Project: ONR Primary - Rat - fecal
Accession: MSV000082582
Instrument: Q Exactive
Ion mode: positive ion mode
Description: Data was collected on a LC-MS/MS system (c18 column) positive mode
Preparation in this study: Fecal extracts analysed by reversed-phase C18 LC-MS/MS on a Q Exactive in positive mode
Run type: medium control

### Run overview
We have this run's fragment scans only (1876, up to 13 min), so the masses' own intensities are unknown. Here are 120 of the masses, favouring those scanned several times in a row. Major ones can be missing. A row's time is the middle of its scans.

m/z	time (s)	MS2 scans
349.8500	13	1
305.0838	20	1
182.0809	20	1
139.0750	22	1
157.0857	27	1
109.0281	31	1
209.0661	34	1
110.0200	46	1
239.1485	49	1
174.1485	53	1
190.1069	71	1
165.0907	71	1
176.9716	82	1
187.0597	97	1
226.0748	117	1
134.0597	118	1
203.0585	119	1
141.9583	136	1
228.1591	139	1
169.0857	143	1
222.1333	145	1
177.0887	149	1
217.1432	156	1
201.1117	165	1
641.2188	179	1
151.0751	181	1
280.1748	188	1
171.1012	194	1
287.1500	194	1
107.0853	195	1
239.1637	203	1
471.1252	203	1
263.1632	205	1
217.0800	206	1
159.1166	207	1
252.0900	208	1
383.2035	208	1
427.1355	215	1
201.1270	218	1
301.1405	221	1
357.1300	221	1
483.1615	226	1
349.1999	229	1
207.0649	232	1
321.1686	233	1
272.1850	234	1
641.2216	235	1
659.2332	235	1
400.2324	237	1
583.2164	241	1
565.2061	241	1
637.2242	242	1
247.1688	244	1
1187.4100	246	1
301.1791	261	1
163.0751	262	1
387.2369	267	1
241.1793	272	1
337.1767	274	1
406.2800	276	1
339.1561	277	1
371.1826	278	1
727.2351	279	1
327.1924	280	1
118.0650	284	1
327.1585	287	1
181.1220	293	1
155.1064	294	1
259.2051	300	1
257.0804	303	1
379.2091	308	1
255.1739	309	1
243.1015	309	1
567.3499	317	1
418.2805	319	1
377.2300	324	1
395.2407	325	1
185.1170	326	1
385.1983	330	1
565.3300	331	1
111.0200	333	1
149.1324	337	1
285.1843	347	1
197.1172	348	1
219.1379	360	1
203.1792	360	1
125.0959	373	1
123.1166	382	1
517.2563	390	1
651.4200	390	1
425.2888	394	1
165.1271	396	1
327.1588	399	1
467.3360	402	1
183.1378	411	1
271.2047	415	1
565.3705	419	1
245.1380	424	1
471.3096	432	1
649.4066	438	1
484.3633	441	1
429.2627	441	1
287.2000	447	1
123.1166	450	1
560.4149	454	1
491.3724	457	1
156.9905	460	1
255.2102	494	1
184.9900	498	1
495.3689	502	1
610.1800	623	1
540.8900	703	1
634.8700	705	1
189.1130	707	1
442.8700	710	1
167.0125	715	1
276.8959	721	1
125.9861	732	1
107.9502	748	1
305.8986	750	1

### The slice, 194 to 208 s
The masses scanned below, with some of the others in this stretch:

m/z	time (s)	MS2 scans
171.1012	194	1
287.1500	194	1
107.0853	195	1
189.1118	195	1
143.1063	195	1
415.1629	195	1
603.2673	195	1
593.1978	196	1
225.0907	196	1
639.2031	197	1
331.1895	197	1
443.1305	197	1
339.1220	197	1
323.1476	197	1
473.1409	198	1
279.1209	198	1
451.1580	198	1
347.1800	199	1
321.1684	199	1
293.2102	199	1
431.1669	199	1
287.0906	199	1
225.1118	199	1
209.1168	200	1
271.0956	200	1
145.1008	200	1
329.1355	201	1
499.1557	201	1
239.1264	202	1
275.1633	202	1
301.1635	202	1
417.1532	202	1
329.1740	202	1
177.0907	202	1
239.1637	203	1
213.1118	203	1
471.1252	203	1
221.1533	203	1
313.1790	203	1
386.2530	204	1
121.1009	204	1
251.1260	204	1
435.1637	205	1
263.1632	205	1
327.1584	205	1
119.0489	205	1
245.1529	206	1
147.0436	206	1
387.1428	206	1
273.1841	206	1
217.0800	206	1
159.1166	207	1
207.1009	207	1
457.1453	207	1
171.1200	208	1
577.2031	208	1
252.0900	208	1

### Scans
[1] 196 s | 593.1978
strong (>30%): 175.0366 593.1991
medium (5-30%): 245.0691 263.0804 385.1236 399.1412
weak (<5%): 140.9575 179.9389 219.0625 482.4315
Best ion formula, uncertain: C27H38KO12+. This ion alone may not settle the call.
Peak formulas, by exact mass:
  140.9575 = C3H2KO4+
  175.0366 = C5H12KO4+
  219.0625 = C7H16KO5+
  399.1412 = C17H28KO8+
  593.1991 = precursor

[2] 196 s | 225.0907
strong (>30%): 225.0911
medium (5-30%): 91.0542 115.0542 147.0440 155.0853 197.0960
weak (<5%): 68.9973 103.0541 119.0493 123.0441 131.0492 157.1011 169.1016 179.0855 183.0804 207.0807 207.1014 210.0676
Ion formula C15H13O2+; adduct and structure open.
Peak formulas, by exact mass:
  68.9973 = C3HO2+
  91.0542 = C7H7+
  103.0541 = C8H7+
  115.0542 = C9H7+
  119.0493 = C8H7O+
  123.0441 = C7H7O2+
  131.0492 = C9H7O+
  147.0440 = C9H7O2+
  155.0853 = C12H11+
  169.1016 = C13H13+
  179.0855 = C14H11+
  183.0804 = C13H11O+
  197.0960 = C14H13O+
  207.0807 = C15H11O+
  210.0676 = C14H10O2+•
  225.0911 = precursor

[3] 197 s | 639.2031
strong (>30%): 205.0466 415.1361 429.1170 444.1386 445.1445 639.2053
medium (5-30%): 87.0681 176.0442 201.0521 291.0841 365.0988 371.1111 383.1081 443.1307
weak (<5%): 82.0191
Likely formula C31H36O13 ([M+Na]+, ion C31H36NaO13+).
Peak formulas, by exact mass:
  201.0521 = C10H10NaO3+
  205.0466 = C9H10NaO4+
  291.0841 = C13H16NaO6+
  365.0988 = C19H18NaO6+
  371.1111 = C18H20NaO7+
  415.1361 = C20H24NaO8+
  429.1170 = C22H21O9+
  443.1307 = C21H24NaO9+
  444.1386 = C21H25NaO9+•
  639.2053 = precursor

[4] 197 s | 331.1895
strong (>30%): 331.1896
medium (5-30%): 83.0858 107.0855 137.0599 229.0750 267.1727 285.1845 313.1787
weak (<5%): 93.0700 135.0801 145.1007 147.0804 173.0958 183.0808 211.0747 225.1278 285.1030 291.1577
Ion formula C20H27O4+; adduct and structure open.
Peak formulas, by exact mass:
  83.0858 = C6H11+
  93.0700 = C7H9+
  107.0855 = C8H11+
  135.0801 = C9H11O+
  137.0599 = C8H9O2+
  145.1007 = C11H13+
  147.0804 = C10H11O+
  173.0958 = C12H13O+
  183.0808 = C13H11O+
  225.1278 = C16H17O+
  285.1845 = C19H25O2+
  313.1787 = C20H25O3+
  331.1896 = precursor

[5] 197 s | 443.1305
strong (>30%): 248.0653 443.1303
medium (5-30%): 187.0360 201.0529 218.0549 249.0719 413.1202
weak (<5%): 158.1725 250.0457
Ion formula C21H24NaO9+; adduct and structure open. Class: Organooxygen compounds. May be an in-source fragment.
Peak formulas, by exact mass:
  187.0360 = C9H8NaO3+
  201.0529 = C10H10NaO3+
  218.0549 = C10H11NaO4+•
  248.0653 = C11H13NaO5+•
  413.1202 = C20H22NaO8+
  443.1303 = precursor

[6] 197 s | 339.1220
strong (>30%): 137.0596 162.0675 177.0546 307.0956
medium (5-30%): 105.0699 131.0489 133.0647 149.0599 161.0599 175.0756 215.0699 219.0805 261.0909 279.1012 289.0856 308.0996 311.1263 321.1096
Ion formula C20H19O5+; adduct and structure open.
Peak formulas, by exact mass:
  105.0699 = C8H9+
  131.0489 = C9H7O+
  133.0647 = C9H9O+
  137.0596 = C8H9O2+
  149.0599 = C9H9O2+
  161.0599 = C10H9O2+
  162.0675 = C10H10O2+•
  175.0756 = C11H11O2+
  177.0546 = C10H9O3+
  215.0699 = C13H11O3+
  219.0805 = C16H11O+
  261.0909 = C18H13O2+
  279.1012 = C18H15O3+
  289.0856 = C19H13O3+
  307.0956 = C19H15O4+

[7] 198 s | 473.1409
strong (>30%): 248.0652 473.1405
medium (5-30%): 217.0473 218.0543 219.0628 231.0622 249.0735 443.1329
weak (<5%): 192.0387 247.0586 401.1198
Ion formula C22H26NaO10+; adduct and structure open. Class: Organooxygen compounds.
Peak formulas, by exact mass:
  217.0473 = C10H10NaO4+
  218.0543 = C10H11NaO4+•
  219.0628 = C10H12NaO4+
  231.0622 = C11H12NaO4+
  247.0586 = C11H12NaO5+
  248.0652 = C11H13NaO5+•
  249.0735 = C11H14NaO5+
  401.1198 = C19H22NaO8+
  473.1405 = precursor

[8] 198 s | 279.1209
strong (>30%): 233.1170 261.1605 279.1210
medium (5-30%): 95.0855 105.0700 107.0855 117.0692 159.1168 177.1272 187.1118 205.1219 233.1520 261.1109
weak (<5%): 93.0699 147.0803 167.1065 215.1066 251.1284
Losses from the precursor: H2O to 261.1109, CH2O2 to 233.1170, C2H2O3 to 205.1219. Small ions: 159.1168 C12H15+, 107.0855 C8H11+, 105.0700 C8H9+, 95.0855 C7H11+, 93.0699 C7H9+.

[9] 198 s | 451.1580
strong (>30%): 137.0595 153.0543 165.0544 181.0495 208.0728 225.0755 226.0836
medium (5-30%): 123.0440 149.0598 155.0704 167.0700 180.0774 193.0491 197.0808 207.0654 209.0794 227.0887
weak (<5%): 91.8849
Ion formula C22H27O10+; adduct and structure open. Class: Organooxygen compounds.
Peak formulas, by exact mass:
  123.0440 = C7H7O2+
  137.0595 = C8H9O2+
  149.0598 = C9H9O2+
  153.0543 = C8H9O3+
  155.0704 = C8H11O3+
  165.0544 = C9H9O3+
  167.0700 = C9H11O3+
  180.0774 = C10H12O3+•
  181.0495 = C9H9O4+
  193.0491 = C10H9O4+
  197.0808 = C10H13O4+
  207.0654 = C11H11O4+
  208.0728 = C11H12O4+•
  225.0755 = C11H13O5+
  226.0836 = C11H14O5+•

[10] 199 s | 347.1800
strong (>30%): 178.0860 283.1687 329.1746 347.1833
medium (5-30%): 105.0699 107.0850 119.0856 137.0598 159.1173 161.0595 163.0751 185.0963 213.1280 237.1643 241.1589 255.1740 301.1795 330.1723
Small ions: 137.0598 C8H9O2+, 119.0856 C9H11+, 107.0850 C8H11+, 105.0699 C8H9+.

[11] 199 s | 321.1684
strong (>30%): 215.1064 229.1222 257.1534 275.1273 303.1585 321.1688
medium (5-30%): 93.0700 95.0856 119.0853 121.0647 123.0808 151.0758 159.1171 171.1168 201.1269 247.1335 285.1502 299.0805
Best ion formula, uncertain: C18H25O5+.
Peak formulas, by exact mass:
  93.0700 = C7H9+
  95.0856 = C7H11+
  119.0853 = C9H11+
  121.0647 = C8H9O+
  123.0808 = C8H11O+
  151.0758 = C9H11O2+
  159.1171 = C12H15+
  171.1168 = C13H15+
  201.1269 = C14H17O+
  215.1064 = C14H15O2+
  229.1222 = C15H17O2+
  247.1335 = C15H19O3+
  257.1534 = C17H21O2+
  275.1273 = C16H19O4+
  303.1585 = C18H23O4+
  321.1688 = precursor

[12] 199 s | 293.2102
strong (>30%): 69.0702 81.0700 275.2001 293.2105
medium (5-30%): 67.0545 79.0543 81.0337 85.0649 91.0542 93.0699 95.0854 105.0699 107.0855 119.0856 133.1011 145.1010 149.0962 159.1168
Likely formula C18H28O3 ([M+H]+, ion C18H29O3+). Class: Fatty Acyls.
Peak formulas, by exact mass:
  67.0545 = C5H7+
  69.0702 = C5H9+
  79.0543 = C6H7+
  81.0337 = C5H5O+
  81.0700 = C6H9+
  85.0649 = C5H9O+
  91.0542 = C7H7+
  93.0699 = C7H9+
  95.0854 = C7H11+
  105.0699 = C8H9+
  107.0855 = C8H11+
  119.0856 = C9H11+
  133.1011 = C10H13+
  145.1010 = C11H13+
  149.0962 = C10H13O+
  159.1168 = C12H15+
  275.2001 = C18H27O2+
  293.2105 = precursor

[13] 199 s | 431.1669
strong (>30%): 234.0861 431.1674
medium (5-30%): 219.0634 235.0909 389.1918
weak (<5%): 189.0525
Tentatively COc1cc(C(O)C(CO)Oc2c(OC)cc(CCCO)cc2OC)ccc1O (C21H28O8, [M+Na]+).
Candidates for C21H28O8 [M+Na]+, with the chance of each:
  0.65 COc1cc(C(O)C(CO)Oc2c(OC)cc(CCCO)cc2OC)ccc1O
  0.03 COc1cc(C(O)CCO)cc(Oc2c(OC)cc(CCCO)cc2OC)c1O
  0.32 not listed
Peak formulas, by exact mass:
  189.0525 = C9H10NaO3+
  219.0634 = C10H12NaO4+
  234.0861 = C11H15NaO4+•
  431.1674 = precursor

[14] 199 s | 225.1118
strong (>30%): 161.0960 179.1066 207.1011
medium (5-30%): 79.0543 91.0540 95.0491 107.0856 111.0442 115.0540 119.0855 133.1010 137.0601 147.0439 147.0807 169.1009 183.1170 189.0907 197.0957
Likely formula C12H16O4 ([M+H]+, ion C12H17O4+).
Peak formulas, by exact mass:
  79.0543 = C6H7+
  91.0540 = C7H7+
  95.0491 = C6H7O+
  107.0856 = C8H11+
  111.0442 = C6H7O2+
  115.0540 = C9H7+
  119.0855 = C9H11+
  133.1010 = C10H13+
  137.0601 = C8H9O2+
  147.0439 = C9H7O2+
  147.0807 = C10H11O+
  161.0960 = C11H13O+
  179.1066 = C11H15O2+
  189.0907 = C12H13O2+
  207.1011 = C12H15O3+

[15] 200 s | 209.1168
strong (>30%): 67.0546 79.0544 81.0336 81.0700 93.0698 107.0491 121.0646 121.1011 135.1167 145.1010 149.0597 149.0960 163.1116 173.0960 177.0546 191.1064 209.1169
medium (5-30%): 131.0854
Ion formula C12H17O3+; adduct and structure open.
Peak formulas, by exact mass:
  67.0546 = C5H7+
  79.0544 = C6H7+
  81.0336 = C5H5O+
  81.0700 = C6H9+
  93.0698 = C7H9+
  107.0491 = C7H7O+
  121.0646 = C8H9O+
  121.1011 = C9H13+
  131.0854 = C10H11+
  135.1167 = C10H15+
  145.1010 = C11H13+
  149.0597 = C9H9O2+
  149.0960 = C10H13O+
  163.1116 = C11H15O+
  173.0960 = C12H13O+
  191.1064 = C12H15O2+
  209.1169 = precursor

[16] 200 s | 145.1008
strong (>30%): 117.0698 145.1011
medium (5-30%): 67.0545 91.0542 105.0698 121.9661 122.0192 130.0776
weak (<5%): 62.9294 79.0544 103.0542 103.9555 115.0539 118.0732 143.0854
Ion formula C11H13+; adduct and structure open.
Peak formulas, by exact mass:
  67.0545 = C5H7+
  79.0544 = C6H7+
  91.0542 = C7H7+
  103.0542 = C8H7+
  105.0698 = C8H9+
  115.0539 = C9H7+
  117.0698 = C9H9+
  130.0776 = C10H10+•
  145.1011 = precursor

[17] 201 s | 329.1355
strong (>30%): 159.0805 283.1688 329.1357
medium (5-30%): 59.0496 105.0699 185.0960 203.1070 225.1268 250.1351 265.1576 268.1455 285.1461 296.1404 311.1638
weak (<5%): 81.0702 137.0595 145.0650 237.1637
Best ion formula, uncertain: C17H22NaO5+.

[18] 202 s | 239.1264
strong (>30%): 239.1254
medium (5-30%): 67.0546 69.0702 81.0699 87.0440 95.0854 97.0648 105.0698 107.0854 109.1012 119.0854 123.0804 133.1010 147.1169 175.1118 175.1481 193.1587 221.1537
Losses from the precursor: CH2O2 + H2O to 175.1118, C5H8O4 to 107.0854. Small ions: 147.1169 C11H15+, 133.1010 C10H13+, 123.0804 C8H11O+, 119.0854 C9H11+, 109.1012 C8H13+, 107.0854 C8H11+, 105.0698 C8H9+, 97.0648 C6H9O+, 95.0854 C7H11+, 87.0440 C4H7O2+, 81.0699 C6H9+, 69.0702 C5H9+, 67.0546 C5H7+.

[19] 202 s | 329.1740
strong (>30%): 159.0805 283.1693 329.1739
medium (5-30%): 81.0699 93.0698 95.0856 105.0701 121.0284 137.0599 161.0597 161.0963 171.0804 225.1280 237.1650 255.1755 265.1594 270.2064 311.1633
Ion formula C20H25O4+; adduct and structure open.
Peak formulas, by exact mass:
  81.0699 = C6H9+
  93.0698 = C7H9+
  95.0856 = C7H11+
  105.0701 = C8H9+
  121.0284 = C7H5O2+
  137.0599 = C8H9O2+
  159.0805 = C11H11O+
  161.0597 = C10H9O2+
  161.0963 = C11H13O+
  171.0804 = C12H11O+
  225.1280 = C16H17O+
  265.1594 = C19H21O+
  283.1693 = C19H23O2+
  311.1633 = C20H23O3+
  329.1739 = precursor

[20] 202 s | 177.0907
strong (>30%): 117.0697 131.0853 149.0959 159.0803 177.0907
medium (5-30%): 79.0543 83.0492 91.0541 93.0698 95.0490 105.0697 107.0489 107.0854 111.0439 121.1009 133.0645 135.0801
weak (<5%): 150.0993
Ion formula C11H13O2+; adduct and structure open.
Peak formulas, by exact mass:
  79.0543 = C6H7+
  83.0492 = C5H7O+
  91.0541 = C7H7+
  93.0698 = C7H9+
  95.0490 = C6H7O+
  105.0697 = C8H9+
  107.0489 = C7H7O+
  107.0854 = C8H11+
  111.0439 = C6H7O2+
  117.0697 = C9H9+
  121.1009 = C9H13+
  131.0853 = C10H11+
  133.0645 = C9H9O+
  135.0801 = C9H11O+
  149.0959 = C10H13O+
  159.0803 = C11H11O+
  177.0907 = precursor

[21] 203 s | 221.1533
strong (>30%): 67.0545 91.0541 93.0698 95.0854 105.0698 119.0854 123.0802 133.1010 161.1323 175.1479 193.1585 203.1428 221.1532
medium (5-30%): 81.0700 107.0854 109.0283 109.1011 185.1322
Ion formula C14H21O2+; adduct and structure open.
Peak formulas, by exact mass:
  67.0545 = C5H7+
  81.0700 = C6H9+
  91.0541 = C7H7+
  93.0698 = C7H9+
  95.0854 = C7H11+
  105.0698 = C8H9+
  107.0854 = C8H11+
  109.0283 = C6H5O2+
  109.1011 = C8H13+
  119.0854 = C9H11+
  123.0802 = C8H11O+
  133.1010 = C10H13+
  161.1323 = C12H17+
  175.1479 = C13H19+
  185.1322 = C14H17+
  193.1585 = C13H21O+
  203.1428 = C14H19O+
  221.1532 = precursor

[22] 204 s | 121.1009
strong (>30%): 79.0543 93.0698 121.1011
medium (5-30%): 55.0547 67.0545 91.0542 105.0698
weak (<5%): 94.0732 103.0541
Ion formula C9H13+; adduct and structure open.
Peak formulas, by exact mass:
  55.0547 = C4H7+
  67.0545 = C5H7+
  79.0543 = C6H7+
  91.0542 = C7H7+
  93.0698 = C7H9+
  105.0698 = C8H9+
  121.1011 = precursor

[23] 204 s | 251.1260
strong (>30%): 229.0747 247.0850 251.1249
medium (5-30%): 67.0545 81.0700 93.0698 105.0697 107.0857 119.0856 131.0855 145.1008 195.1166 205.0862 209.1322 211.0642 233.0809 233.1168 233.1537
Losses from the precursor: H2O to 233.1168. Small ions: 145.1008 C11H13+, 131.0855 C10H11+, 119.0856 C9H11+, 107.0857 C8H11+, 105.0697 C8H9+, 93.0698 C7H9+, 81.0700 C6H9+, 67.0545 C5H7+.

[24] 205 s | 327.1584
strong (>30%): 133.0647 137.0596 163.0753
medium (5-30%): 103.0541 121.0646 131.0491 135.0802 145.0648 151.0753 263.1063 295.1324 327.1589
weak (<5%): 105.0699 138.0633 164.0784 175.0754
Ion formula C20H23O4+; adduct and structure open.
Peak formulas, by exact mass:
  103.0541 = C8H7+
  105.0699 = C8H9+
  121.0646 = C8H9O+
  131.0491 = C9H7O+
  133.0647 = C9H9O+
  135.0802 = C9H11O+
  137.0596 = C8H9O2+
  145.0648 = C10H9O+
  151.0753 = C9H11O2+
  163.0753 = C10H11O2+
  175.0754 = C11H11O2+
  263.1063 = C18H15O2+
  295.1324 = C19H19O3+
  327.1589 = precursor

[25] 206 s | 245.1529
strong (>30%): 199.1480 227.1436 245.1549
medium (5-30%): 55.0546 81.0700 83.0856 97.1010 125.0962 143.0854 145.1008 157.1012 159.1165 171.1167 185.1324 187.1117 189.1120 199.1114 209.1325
Ion formula C16H21O2+; adduct and structure open.
Peak formulas, by exact mass:
  55.0546 = C4H7+
  81.0700 = C6H9+
  83.0856 = C6H11+
  97.1010 = C7H13+
  125.0962 = C8H13O+
  143.0854 = C11H11+
  145.1008 = C11H13+
  157.1012 = C12H13+
  159.1165 = C12H15+
  171.1167 = C13H15+
  185.1324 = C14H17+
  187.1117 = C13H15O+
  199.1114 = C14H15O+
  199.1480 = C15H19+
  209.1325 = C16H17+
  227.1436 = C16H19O+
  245.1549 = precursor

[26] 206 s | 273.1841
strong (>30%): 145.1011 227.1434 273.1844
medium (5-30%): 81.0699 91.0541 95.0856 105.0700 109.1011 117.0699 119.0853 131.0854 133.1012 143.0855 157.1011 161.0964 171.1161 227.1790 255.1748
Ion formula C18H25O2+; adduct and structure open.
Peak formulas, by exact mass:
  81.0699 = C6H9+
  91.0541 = C7H7+
  95.0856 = C7H11+
  105.0700 = C8H9+
  109.1011 = C8H13+
  117.0699 = C9H9+
  119.0853 = C9H11+
  131.0854 = C10H11+
  133.1012 = C10H13+
  143.0855 = C11H11+
  145.1011 = C11H13+
  157.1011 = C12H13+
  161.0964 = C11H13O+
  171.1161 = C13H15+
  227.1434 = C16H19O+
  227.1790 = C17H23+
  255.1748 = C18H23O+
  273.1844 = precursor

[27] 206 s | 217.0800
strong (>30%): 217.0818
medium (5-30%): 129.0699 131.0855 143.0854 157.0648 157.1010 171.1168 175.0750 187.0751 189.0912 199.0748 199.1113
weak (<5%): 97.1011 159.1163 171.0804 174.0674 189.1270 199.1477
Small ions: 157.1010 C12H13+, 143.0854 C11H11+, 131.0855 C10H11+, 129.0699 C10H9+.

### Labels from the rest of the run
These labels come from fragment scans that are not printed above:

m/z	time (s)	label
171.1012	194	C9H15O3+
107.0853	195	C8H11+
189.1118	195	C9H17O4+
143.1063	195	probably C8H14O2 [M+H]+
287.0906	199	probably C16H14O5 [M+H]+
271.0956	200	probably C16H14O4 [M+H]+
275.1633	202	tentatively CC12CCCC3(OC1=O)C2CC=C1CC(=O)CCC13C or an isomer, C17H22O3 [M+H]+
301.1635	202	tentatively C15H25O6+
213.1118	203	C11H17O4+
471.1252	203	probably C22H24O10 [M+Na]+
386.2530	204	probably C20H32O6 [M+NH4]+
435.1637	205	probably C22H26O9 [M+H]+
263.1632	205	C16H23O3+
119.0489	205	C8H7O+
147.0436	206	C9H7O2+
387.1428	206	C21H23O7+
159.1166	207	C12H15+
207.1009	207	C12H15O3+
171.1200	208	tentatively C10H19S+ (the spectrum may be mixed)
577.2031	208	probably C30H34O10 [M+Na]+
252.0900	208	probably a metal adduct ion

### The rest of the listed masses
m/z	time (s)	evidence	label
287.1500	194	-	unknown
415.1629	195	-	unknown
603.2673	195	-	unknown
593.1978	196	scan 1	tentatively C27H38KO12+
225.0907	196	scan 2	C15H13O2+
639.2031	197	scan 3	probably C31H36O13 [M+Na]+
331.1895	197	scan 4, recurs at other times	C20H27O4+ (perhaps background, or a peak's tail)
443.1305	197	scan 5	C21H24NaO9+
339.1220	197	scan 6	C20H19O5+
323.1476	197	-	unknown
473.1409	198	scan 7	C22H26NaO10+
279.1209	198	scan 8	unknown
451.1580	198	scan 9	C22H27O10+
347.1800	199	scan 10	unknown
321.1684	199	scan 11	tentatively C18H25O5+
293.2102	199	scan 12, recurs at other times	probably C18H28O3 [M+H]+ (perhaps background, or a peak's tail)
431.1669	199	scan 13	tentatively COc1cc(C(O)C(CO)Oc2c(OC)cc(CCCO)cc2OC)ccc1O, C21H28O8 [M+Na]+
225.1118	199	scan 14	probably C12H16O4 [M+H]+
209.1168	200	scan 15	C12H17O3+
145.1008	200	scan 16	C11H13+
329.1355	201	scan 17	tentatively C17H22NaO5+
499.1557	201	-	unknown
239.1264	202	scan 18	unknown
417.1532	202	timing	probably [M+H-H2O]+ of the molecule that gives 435.1637 (C22H26O9)
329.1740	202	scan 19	C20H25O4+
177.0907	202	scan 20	C11H13O2+
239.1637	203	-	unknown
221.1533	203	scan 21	C14H21O2+
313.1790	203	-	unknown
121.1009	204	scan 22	C9H13+
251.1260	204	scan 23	unknown
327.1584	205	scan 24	C20H23O4+
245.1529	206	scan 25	C16H21O2+
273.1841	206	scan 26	C18H25O2+
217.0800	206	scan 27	unknown
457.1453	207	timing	probably [M+Na]+ of the molecule that gives 435.1637 (C22H26O9)

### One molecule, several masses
- At 205 s, 3 masses probably come from one molecule, C22H26O9: 435.1637 [M+H]+, 457.1453 [M+Na]+ and 417.1532 [M+H-H2O]+.